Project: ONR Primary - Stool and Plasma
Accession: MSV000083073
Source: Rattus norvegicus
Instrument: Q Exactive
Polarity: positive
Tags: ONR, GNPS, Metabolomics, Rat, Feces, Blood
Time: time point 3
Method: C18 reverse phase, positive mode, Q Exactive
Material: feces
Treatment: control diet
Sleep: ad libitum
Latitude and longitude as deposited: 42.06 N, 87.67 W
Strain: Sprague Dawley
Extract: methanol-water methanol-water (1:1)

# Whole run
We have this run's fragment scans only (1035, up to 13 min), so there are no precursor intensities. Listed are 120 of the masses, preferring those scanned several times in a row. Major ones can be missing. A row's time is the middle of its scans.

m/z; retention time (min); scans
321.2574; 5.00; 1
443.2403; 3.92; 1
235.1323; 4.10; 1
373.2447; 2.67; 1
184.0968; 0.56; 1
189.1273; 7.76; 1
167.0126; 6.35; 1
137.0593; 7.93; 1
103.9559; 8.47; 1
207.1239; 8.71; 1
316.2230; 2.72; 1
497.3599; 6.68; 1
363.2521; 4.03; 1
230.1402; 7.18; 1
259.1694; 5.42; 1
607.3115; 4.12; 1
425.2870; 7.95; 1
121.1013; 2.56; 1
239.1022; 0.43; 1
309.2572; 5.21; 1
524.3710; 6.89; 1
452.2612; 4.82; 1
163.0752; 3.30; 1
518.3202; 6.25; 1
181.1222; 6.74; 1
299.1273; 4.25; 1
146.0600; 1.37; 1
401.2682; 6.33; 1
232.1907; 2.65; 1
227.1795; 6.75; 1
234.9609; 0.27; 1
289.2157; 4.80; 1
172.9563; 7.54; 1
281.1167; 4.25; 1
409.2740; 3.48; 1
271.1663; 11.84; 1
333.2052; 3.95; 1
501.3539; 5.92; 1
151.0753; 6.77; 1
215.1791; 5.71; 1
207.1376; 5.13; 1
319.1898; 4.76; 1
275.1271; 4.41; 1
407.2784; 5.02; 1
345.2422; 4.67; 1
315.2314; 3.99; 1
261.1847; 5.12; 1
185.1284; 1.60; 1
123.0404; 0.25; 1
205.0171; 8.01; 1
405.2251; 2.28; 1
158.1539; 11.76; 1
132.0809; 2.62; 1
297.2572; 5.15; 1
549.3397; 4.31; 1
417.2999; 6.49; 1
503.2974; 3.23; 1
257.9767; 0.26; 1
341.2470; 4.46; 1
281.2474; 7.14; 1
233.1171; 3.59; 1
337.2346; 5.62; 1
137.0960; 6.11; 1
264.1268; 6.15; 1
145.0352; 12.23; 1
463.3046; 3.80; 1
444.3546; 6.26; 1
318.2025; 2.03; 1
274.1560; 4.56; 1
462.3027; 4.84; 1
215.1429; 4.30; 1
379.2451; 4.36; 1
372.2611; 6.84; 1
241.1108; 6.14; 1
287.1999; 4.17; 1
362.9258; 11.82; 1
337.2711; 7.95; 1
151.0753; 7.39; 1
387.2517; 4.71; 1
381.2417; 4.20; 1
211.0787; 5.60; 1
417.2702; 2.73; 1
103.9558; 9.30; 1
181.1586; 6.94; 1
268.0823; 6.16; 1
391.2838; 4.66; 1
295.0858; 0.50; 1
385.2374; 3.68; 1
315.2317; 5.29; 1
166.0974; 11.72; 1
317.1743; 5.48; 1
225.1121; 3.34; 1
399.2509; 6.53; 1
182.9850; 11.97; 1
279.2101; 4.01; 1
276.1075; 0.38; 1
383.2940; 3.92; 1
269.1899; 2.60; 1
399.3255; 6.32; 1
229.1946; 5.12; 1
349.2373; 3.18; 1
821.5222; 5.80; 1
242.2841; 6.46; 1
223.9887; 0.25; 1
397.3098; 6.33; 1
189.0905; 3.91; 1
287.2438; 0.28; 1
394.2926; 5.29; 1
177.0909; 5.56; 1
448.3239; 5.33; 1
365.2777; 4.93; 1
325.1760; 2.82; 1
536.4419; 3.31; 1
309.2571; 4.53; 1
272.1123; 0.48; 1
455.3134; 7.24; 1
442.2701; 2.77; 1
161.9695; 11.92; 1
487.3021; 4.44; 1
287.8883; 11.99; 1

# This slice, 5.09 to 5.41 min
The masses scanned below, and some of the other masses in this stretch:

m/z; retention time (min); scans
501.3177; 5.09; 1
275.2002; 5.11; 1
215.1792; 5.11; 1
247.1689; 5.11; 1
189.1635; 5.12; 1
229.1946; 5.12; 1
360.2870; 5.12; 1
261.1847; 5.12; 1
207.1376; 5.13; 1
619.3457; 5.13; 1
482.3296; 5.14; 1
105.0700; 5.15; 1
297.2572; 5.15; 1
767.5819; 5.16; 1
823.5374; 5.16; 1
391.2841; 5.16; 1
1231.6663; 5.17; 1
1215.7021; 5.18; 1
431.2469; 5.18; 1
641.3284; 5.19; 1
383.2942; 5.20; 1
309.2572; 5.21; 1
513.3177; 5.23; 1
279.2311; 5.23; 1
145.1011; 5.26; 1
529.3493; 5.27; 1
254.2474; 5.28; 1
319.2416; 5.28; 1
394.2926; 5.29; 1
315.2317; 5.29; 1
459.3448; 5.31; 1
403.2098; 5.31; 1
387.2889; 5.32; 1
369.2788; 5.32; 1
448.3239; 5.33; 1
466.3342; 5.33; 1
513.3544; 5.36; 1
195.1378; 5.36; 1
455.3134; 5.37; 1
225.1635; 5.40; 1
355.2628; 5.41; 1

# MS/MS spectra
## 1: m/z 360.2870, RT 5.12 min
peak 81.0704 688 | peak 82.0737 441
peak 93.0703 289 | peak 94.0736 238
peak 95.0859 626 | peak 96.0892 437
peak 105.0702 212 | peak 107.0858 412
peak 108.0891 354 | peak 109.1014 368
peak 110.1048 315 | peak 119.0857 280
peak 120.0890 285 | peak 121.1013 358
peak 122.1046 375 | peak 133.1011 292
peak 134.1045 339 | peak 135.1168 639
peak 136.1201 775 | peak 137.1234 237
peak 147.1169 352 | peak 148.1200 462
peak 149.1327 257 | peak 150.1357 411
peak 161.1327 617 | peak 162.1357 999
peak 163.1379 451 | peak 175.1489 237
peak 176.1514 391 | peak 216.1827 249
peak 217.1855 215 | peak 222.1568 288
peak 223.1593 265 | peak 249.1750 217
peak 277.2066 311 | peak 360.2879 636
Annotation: Fragments with one fitting formula: 149.1327 C11H17+, 147.1169 C11H15+, 135.1168 C10H15+, 133.1011 C10H13+, 121.1013 C9H13+, 119.0857 C9H11+, 109.1014 C8H13+, 107.0858 C8H11+, 105.0702 C8H9+, 95.0859 C7H11+, 93.0703 C7H9+, 81.0704 C6H9+.

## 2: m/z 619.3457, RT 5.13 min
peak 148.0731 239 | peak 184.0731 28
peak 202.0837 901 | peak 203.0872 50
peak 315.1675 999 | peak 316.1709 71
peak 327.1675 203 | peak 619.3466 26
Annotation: Likely Stercobilinogen, CCC1C(=O)NC(Cc2[nH]c(Cc3[nH]c(CC4NC(=O)C(C)C4CC)c(C)c3CCC(=O)O)c(CCC(=O)O)c2C)C1C (C33H48N4O6, [M+Na]+). Confidence 0.77.
Candidates for C33H48N4O6 [M+Na]+, with the chance of each: Stercobilinogen, CCC1C(=O)NC(Cc2[nH]c(Cc3[nH]c(CC4NC(=O)C(C)C4CC)c(C)c3CCC(=O)O)c(CCC(=O)O)c2C)C1C, p=77% | something else, p=23%
Fragment ions: m/z 148.0731 C7H11NNaO+ | m/z 202.0837 C10H13NNaO2+ | m/z 619.3466 C33H48N4NaO6+ (precursor)

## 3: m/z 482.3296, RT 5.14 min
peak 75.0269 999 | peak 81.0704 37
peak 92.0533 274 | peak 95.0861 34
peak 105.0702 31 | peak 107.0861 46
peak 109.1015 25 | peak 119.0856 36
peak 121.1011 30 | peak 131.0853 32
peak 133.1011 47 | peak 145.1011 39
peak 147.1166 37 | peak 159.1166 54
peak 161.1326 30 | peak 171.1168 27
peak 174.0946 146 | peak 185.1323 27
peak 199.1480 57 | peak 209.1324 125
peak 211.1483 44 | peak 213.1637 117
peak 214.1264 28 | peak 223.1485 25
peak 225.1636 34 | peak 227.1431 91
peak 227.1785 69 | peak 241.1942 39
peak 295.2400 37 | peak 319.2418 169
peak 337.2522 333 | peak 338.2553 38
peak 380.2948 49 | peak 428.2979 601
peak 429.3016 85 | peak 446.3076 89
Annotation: Tentatively CSCCNC(=O)CCC(C)C1CCC2C3C(O)CC4CC(O)CCC4(C)C3CC(O)C12C or a related isomer (C27H47NO4S, [M+H]+). Confidence 0.52.
Candidates for C27H47NO4S [M+H]+, with the chance of each: CSCCNC(=O)CCC(C)C1CCC2C3C(O)CC4CC(O)CCC4(C)C3CC(O)C12C, p=27% | CSCCNC(=O)CCC(C)C1CCC2C3C(O)C(O)C4CC(O)CCC4(C)C3CCC12C, p=14% | CSCCNC(=O)CCC(C)C1C(O)CC2C3C(O)CC4CC(O)CCC4(C)C3CCC21C (in silico), p=3% | something else, p=56%
Fragment ions: m/z 75.0269 C3H7S+ | m/z 92.0533 C3H10NS+ | m/z 107.0861 C8H11+ | m/z 133.1011 C10H13+ | m/z 159.1166 C12H15+ | m/z 174.0946 C8H16NOS+ | m/z 199.1480 C15H19+ | m/z 209.1324 C16H17+ | m/z 211.1483 C16H19+ | m/z 213.1637 C16H21+ | m/z 227.1431 C16H19O+ | m/z 319.2418 C24H31+ | m/z 337.2522 C24H33O+ | m/z 380.2948 C26H38NO+ | m/z 428.2979 C27H42NOS+ loss of 3 H2O | m/z 446.3076 C27H44NO2S+ loss of 2 H2O

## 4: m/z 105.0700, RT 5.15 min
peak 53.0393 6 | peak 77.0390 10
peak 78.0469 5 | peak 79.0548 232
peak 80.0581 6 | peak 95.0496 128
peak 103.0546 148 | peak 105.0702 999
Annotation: Ion formula C8H9+; adduct and structure open.

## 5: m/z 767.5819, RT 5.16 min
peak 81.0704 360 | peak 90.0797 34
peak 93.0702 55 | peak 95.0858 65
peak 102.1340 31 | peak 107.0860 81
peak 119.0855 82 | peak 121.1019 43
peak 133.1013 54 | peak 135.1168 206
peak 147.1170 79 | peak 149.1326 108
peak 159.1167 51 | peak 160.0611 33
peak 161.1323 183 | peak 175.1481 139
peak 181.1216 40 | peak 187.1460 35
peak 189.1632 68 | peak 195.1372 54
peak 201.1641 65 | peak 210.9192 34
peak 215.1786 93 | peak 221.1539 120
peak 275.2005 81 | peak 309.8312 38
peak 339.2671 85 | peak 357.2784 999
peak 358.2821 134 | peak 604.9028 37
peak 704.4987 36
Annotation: Tentatively CC(CCC(=O)OC1CCC2(C)C(CCC3C2CC(O)C2(C)C(C(C)CCC(=O)O)CCC32)C1)C1CCC2C3CCC4CC(O)CCC4(C)C3CC(O)C12C or a related isomer (C48H78O7, [M+H]+). Confidence 0.51. Class: Steroids and steroid derivatives.
Fragment ions: m/z 81.0704 C6H9+ | m/z 93.0702 C7H9+ | m/z 95.0858 C7H11+ | m/z 107.0860 C8H11+ | m/z 119.0855 C9H11+ | m/z 121.1019 C9H13+ | m/z 133.1013 C10H13+ | m/z 135.1168 C10H15+ | m/z 147.1170 C11H15+ | m/z 149.1326 C11H17+ | m/z 159.1167 C12H15+ | m/z 161.1323 C12H17+ | m/z 175.1481 C13H19+ | m/z 189.1632 C14H21+ | m/z 201.1641 C15H21+ | m/z 221.1539 C14H21O2+ | m/z 275.2005 C18H27O2+ | m/z 357.2784 C24H37O2+

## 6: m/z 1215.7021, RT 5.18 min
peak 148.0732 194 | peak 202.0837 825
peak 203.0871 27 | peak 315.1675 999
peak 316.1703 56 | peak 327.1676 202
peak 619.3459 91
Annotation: Elutes with scan 2, and the two masses fit one molecule, C33H48N4O6, as [M+Na]+ there and [2M+Na]+ here. The ion is then C66H96N8NaO12+.
Fragment ions: m/z 148.0732 C7H11NNaO+

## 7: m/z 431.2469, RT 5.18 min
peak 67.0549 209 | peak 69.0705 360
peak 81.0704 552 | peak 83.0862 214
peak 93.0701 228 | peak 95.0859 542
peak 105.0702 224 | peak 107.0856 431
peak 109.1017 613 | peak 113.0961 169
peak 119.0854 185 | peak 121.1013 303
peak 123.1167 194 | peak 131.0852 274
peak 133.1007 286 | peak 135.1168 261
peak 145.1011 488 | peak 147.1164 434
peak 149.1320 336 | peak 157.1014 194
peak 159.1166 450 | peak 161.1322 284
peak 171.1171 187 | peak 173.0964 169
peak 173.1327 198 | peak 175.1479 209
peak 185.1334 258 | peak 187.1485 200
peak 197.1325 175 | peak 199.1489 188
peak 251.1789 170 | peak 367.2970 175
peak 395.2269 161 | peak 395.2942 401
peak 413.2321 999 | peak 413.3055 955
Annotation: Losses from the precursor: 2 H2O to 395.2269. Fragments with one fitting formula: 173.1327 C13H17+, 171.1171 C13H15+, 161.1322 C12H17+, 159.1166 C12H15+, 157.1014 C12H13+, 145.1011 C11H13+, 135.1168 C10H15+, 131.0852 C10H11+, 123.1167 C9H15+, 121.1013 C9H13+, 119.0854 C9H11+, 113.0961 C7H13O+, 109.1017 C8H13+, 107.0856 C8H11+, 105.0702 C8H9+, 95.0859 C7H11+, 93.0701 C7H9+, 83.0862 C6H11+, 81.0704 C6H9+, 69.0705 C5H9+, 67.0549 C5H7+.

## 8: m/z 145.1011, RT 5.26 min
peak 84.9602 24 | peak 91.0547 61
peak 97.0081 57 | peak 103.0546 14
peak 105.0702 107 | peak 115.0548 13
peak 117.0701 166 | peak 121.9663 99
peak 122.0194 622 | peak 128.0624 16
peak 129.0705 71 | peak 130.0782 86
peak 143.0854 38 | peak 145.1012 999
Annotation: Ion formula C11H13+; adduct and structure open.

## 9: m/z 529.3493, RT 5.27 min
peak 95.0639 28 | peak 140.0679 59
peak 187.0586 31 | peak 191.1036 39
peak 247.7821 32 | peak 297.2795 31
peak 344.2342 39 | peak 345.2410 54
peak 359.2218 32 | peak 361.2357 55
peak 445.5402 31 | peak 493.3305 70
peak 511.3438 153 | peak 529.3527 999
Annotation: Best ion formula, uncertain: C30H50NaO6+. Confidence 0.74.
Fragment ions: m/z 187.0586 C6H12NaO5+ | m/z 191.1036 C10H16NaO2+ | m/z 297.2795 C19H37O2+ | m/z 344.2342 C22H32O3+• | m/z 345.2410 C20H34NaO3+ loss of C10H16O3 | m/z 359.2218 C22H31O4+ | m/z 361.2357 C20H34NaO4+ loss of C10H16O2 | m/z 529.3527 C30H50NaO6+ (precursor)

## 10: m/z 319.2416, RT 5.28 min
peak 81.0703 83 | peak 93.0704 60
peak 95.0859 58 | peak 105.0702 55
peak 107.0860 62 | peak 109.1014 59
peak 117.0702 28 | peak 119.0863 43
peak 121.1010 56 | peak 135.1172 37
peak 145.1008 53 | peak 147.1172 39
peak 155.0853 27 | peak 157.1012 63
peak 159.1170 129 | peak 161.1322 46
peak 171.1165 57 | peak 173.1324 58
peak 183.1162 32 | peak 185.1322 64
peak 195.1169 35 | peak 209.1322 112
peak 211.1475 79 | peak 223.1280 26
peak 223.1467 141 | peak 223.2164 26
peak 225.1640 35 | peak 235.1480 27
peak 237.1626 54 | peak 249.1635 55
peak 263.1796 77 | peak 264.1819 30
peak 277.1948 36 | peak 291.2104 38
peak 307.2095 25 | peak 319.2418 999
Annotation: Best ion formula, uncertain: C24H31+. Confidence 0.77.
Fragment ions: m/z 81.0703 C6H9+ | m/z 93.0704 C7H9+ | m/z 95.0859 C7H11+ | m/z 105.0702 C8H9+ | m/z 107.0860 C8H11+ | m/z 109.1014 C8H13+ | m/z 117.0702 C9H9+ | m/z 119.0863 C9H11+ | m/z 121.1010 C9H13+ loss of C15H18 | m/z 135.1172 C10H15+ loss of C14H16 | m/z 145.1008 C11H13+ loss of C13H18 | m/z 147.1172 C11H15+ loss of C13H16 | m/z 155.0853 C12H11+ loss of C12H20 | m/z 157.1012 C12H13+ loss of C12H18 | m/z 159.1170 C12H15+ loss of C12H16 | m/z 161.1322 C12H17+ loss of C12H14 | m/z 171.1165 C13H15+ loss of C11H16 | m/z 173.1324 C13H17+ loss of C11H14 | m/z 183.1162 C14H15+ loss of C10H16 | m/z 185.1322 C14H17+ loss of C10H14 | m/z 195.1169 C15H15+ loss of C9H16 | m/z 209.1322 C16H17+ loss of C8H14 | m/z 211.1475 C16H19+ loss of C8H12 | m/z 225.1640 C17H21+ loss of C7H10 | m/z 235.1480 C18H19+ loss of C6H12 | m/z 249.1635 C19H21+ loss of C5H10 | m/z 263.1796 C20H23+ loss of C4H8 | m/z 277.1948 C21H25+ loss of C3H6 | m/z 291.2104 C22H27+ loss of C2H4 | m/z 319.2418 C24H31+ (precursor)

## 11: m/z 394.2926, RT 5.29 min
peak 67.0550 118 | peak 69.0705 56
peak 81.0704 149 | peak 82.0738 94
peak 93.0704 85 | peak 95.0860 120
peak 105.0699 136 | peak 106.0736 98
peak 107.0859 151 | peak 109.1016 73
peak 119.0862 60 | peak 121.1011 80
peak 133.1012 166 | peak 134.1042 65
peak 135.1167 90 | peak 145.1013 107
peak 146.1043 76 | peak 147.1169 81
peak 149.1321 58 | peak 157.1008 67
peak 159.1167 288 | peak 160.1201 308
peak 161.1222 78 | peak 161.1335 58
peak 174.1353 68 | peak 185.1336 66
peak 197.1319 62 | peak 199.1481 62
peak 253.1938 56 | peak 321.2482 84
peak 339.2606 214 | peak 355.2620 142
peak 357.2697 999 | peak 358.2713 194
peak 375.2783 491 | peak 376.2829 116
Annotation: Fragments with one fitting formula: 174.1353 C6H16N5O+, 159.1167 C12H15+, 157.1008 C12H13+, 149.1321 C11H17+, 147.1169 C11H15+, 145.1013 C11H13+, 135.1167 C10H15+, 133.1012 C10H13+, 121.1011 C9H13+, 119.0862 C9H11+, 109.1016 C8H13+, 107.0859 C8H11+, 105.0699 C8H9+, 95.0860 C7H11+, 93.0704 C7H9+, 81.0704 C6H9+, 69.0705 C5H9+.

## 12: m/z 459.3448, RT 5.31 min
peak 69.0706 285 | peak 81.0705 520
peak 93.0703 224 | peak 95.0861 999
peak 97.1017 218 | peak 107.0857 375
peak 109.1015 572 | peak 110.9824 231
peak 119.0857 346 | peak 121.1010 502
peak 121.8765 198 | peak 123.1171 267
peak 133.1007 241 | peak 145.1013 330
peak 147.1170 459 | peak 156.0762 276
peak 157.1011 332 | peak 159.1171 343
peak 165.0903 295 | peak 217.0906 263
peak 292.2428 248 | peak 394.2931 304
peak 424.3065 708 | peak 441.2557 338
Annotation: Fragments with one fitting formula: 159.1171 C12H15+, 157.1011 C12H13+, 147.1170 C11H15+, 145.1013 C11H13+, 123.1171 C9H15+, 121.1010 C9H13+, 119.0857 C9H11+, 109.1015 C8H13+, 107.0857 C8H11+, 97.1017 C7H13+, 95.0861 C7H11+, 93.0703 C7H9+, 81.0705 C6H9+.

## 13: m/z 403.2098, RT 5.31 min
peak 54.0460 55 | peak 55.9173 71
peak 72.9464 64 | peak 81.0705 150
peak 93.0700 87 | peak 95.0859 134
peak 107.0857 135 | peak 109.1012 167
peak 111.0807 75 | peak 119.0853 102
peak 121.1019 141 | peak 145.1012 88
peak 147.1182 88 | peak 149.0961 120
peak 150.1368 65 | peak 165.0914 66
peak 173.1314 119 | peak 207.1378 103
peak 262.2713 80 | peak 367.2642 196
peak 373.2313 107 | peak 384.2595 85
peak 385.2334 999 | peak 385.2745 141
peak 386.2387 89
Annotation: Best ion formula, uncertain: C21H32NaO6+. This scan alone may not settle the call.

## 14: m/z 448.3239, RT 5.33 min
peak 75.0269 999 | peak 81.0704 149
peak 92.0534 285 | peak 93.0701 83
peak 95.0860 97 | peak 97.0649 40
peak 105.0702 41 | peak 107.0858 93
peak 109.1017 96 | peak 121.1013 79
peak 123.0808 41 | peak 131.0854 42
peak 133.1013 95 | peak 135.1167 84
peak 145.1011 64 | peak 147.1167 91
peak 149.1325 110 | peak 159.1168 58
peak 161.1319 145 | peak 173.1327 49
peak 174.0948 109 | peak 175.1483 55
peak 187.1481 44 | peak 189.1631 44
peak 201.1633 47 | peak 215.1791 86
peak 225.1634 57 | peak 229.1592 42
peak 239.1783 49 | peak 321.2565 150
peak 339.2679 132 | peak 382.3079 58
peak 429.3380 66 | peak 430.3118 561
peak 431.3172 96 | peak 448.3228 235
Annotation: Best ion formula, uncertain: C27H46NO2S+. Confidence 0.84.
Fragment ions: m/z 75.0269 C3H7S+ | m/z 81.0704 C6H9+ | m/z 92.0534 C3H10NS+ | m/z 93.0701 C7H9+ | m/z 95.0860 C7H11+ | m/z 97.0649 C6H9O+ | m/z 105.0702 C8H9+ | m/z 107.0858 C8H11+ | m/z 109.1017 C8H13+ | m/z 121.1013 C9H13+ | m/z 123.0808 C8H11O+ | m/z 131.0854 C10H11+ | m/z 133.1013 C10H13+ | m/z 135.1167 C10H15+ | m/z 145.1011 C11H13+ | m/z 147.1167 C11H15+ | m/z 149.1325 C11H17+ | m/z 159.1168 C12H15+ | m/z 161.1319 C12H17+ | m/z 173.1327 C13H17+ | m/z 174.0948 C8H16NOS+ | m/z 175.1483 C13H19+ | m/z 187.1481 C14H19+ | m/z 189.1631 C14H21+ | m/z 201.1633 C15H21+ | m/z 215.1791 C16H23+ | m/z 225.1634 C17H21+ | m/z 229.1592 C16H21O+ | m/z 339.2679 C24H35O+ | m/z 448.3228 C27H46NO2S+ (precursor)

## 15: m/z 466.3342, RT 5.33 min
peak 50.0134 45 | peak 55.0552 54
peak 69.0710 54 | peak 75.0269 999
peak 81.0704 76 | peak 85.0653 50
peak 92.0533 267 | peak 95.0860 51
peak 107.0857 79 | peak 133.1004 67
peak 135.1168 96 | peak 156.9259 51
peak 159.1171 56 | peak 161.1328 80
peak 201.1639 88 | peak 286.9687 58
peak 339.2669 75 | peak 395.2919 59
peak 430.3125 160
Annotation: Tentatively CSCCNC(=O)CCC(C)C1CCC2C3C(O)CC4CC(O)CCC4(C)C3CCC12C or a related isomer (C27H47NO3S, [M+H]+). Confidence 0.51.
Candidates for C27H47NO3S [M+H]+, with the chance of each: CSCCNC(=O)CCC(C)C1CCC2C3C(O)CC4CC(O)CCC4(C)C3CCC12C, p=19% | CSCCNC(=O)CCC(C)C1CCC2C3CCC4CC(O)CCC4(C)C3CC(O)C12C, p=8% | CSCCNC(=O)CCC(C)C1CCC2C3CC(O)C4CC(O)CCC4(C)C3CCC12C (in silico), p=5% | something else, p=68%
Fragment ions: m/z 55.0552 C4H7+ | m/z 69.0710 C5H9+ | m/z 75.0269 C3H7S+ | m/z 81.0704 C6H9+ | m/z 85.0653 C5H9O+ | m/z 92.0533 C3H10NS+ | m/z 95.0860 C7H11+ | m/z 107.0857 C8H11+ | m/z 133.1004 C10H13+ | m/z 135.1168 C10H15+ | m/z 159.1171 C12H15+ | m/z 161.1328 C12H17+ | m/z 201.1639 C15H21+

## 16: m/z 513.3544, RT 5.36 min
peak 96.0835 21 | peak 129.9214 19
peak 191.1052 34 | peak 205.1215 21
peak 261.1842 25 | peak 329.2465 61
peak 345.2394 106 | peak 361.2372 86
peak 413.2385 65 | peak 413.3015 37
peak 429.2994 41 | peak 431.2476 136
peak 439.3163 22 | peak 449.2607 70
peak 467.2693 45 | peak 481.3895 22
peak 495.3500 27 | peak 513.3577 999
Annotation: Ion formula C30H50NaO5+; adduct and structure open. This scan alone may not settle the call.

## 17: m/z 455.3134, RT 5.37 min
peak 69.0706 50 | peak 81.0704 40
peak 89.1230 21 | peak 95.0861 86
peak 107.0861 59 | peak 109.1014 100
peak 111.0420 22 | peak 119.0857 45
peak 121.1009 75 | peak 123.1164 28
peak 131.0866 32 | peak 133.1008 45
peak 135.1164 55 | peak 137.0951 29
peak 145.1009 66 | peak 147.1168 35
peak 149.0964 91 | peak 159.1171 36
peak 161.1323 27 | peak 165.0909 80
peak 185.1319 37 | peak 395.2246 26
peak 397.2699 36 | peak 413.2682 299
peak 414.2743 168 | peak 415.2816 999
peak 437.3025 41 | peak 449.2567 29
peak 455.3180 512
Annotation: Best ion formula, uncertain: C29H43O4+. This scan alone may not settle the call.

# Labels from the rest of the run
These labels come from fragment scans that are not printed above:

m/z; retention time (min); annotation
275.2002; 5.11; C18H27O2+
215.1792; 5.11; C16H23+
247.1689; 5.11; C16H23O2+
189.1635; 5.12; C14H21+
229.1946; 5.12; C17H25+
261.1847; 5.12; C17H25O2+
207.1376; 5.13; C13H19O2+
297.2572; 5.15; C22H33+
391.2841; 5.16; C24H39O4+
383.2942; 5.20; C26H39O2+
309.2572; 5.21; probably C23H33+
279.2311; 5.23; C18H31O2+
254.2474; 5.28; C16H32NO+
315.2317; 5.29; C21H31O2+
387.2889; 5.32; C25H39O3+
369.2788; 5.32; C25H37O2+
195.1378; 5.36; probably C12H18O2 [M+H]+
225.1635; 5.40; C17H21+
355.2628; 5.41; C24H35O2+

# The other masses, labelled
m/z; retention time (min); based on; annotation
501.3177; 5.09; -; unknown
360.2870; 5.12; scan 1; unknown
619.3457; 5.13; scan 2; likely Stercobilinogen, C33H48N4O6 [M+Na]+
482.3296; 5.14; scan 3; tentatively CSCCNC(=O)CCC(C)C1CCC2C3C(O)CC4CC(O)CCC4(C)C3CC(O)C12C or an isomer, C27H47NO4S [M+H]+
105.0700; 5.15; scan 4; probably C8H9+
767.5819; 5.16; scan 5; tentatively CC(CCC(=O)OC1CCC2(C)C(CCC3C2CC(O)C2(C)C(C(C)CCC(=O)O)CCC32)C1)C1CCC2C3CCC4CC(O)CCC4(C)C3CC(O)C12C or an isomer, C48H78O7 [M+H]+
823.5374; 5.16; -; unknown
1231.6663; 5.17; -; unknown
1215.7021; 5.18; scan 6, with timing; probably [2M+Na]+ of the molecule that gives 619.3457 (likely Stercobilinogen)
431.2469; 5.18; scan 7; unknown
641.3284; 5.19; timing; probably [M+2Na-H]+ of the molecule that gives 619.3457 (likely Stercobilinogen)
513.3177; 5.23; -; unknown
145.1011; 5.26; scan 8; probably C11H13+
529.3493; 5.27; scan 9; tentatively C30H50NaO6+
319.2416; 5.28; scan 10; tentatively C24H31+
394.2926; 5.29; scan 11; unknown
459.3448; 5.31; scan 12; unknown
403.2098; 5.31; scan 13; tentatively C21H32NaO6+
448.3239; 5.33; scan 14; tentatively C27H46NO2S+
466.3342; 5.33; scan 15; tentatively CSCCNC(=O)CCC(C)C1CCC2C3C(O)CC4CC(O)CCC4(C)C3CCC12C or an isomer, C27H47NO3S [M+H]+
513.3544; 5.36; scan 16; probably C30H50NaO5+
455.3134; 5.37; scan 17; tentatively C29H43O4+

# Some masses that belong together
- At 5.13 min, 3 masses probably come from one molecule, likely Stercobilinogen (C33H48N4O6): 619.3457 [M+Na]+, 641.3284 [M+2Na-H]+ and 1215.7021 [2M+Na]+.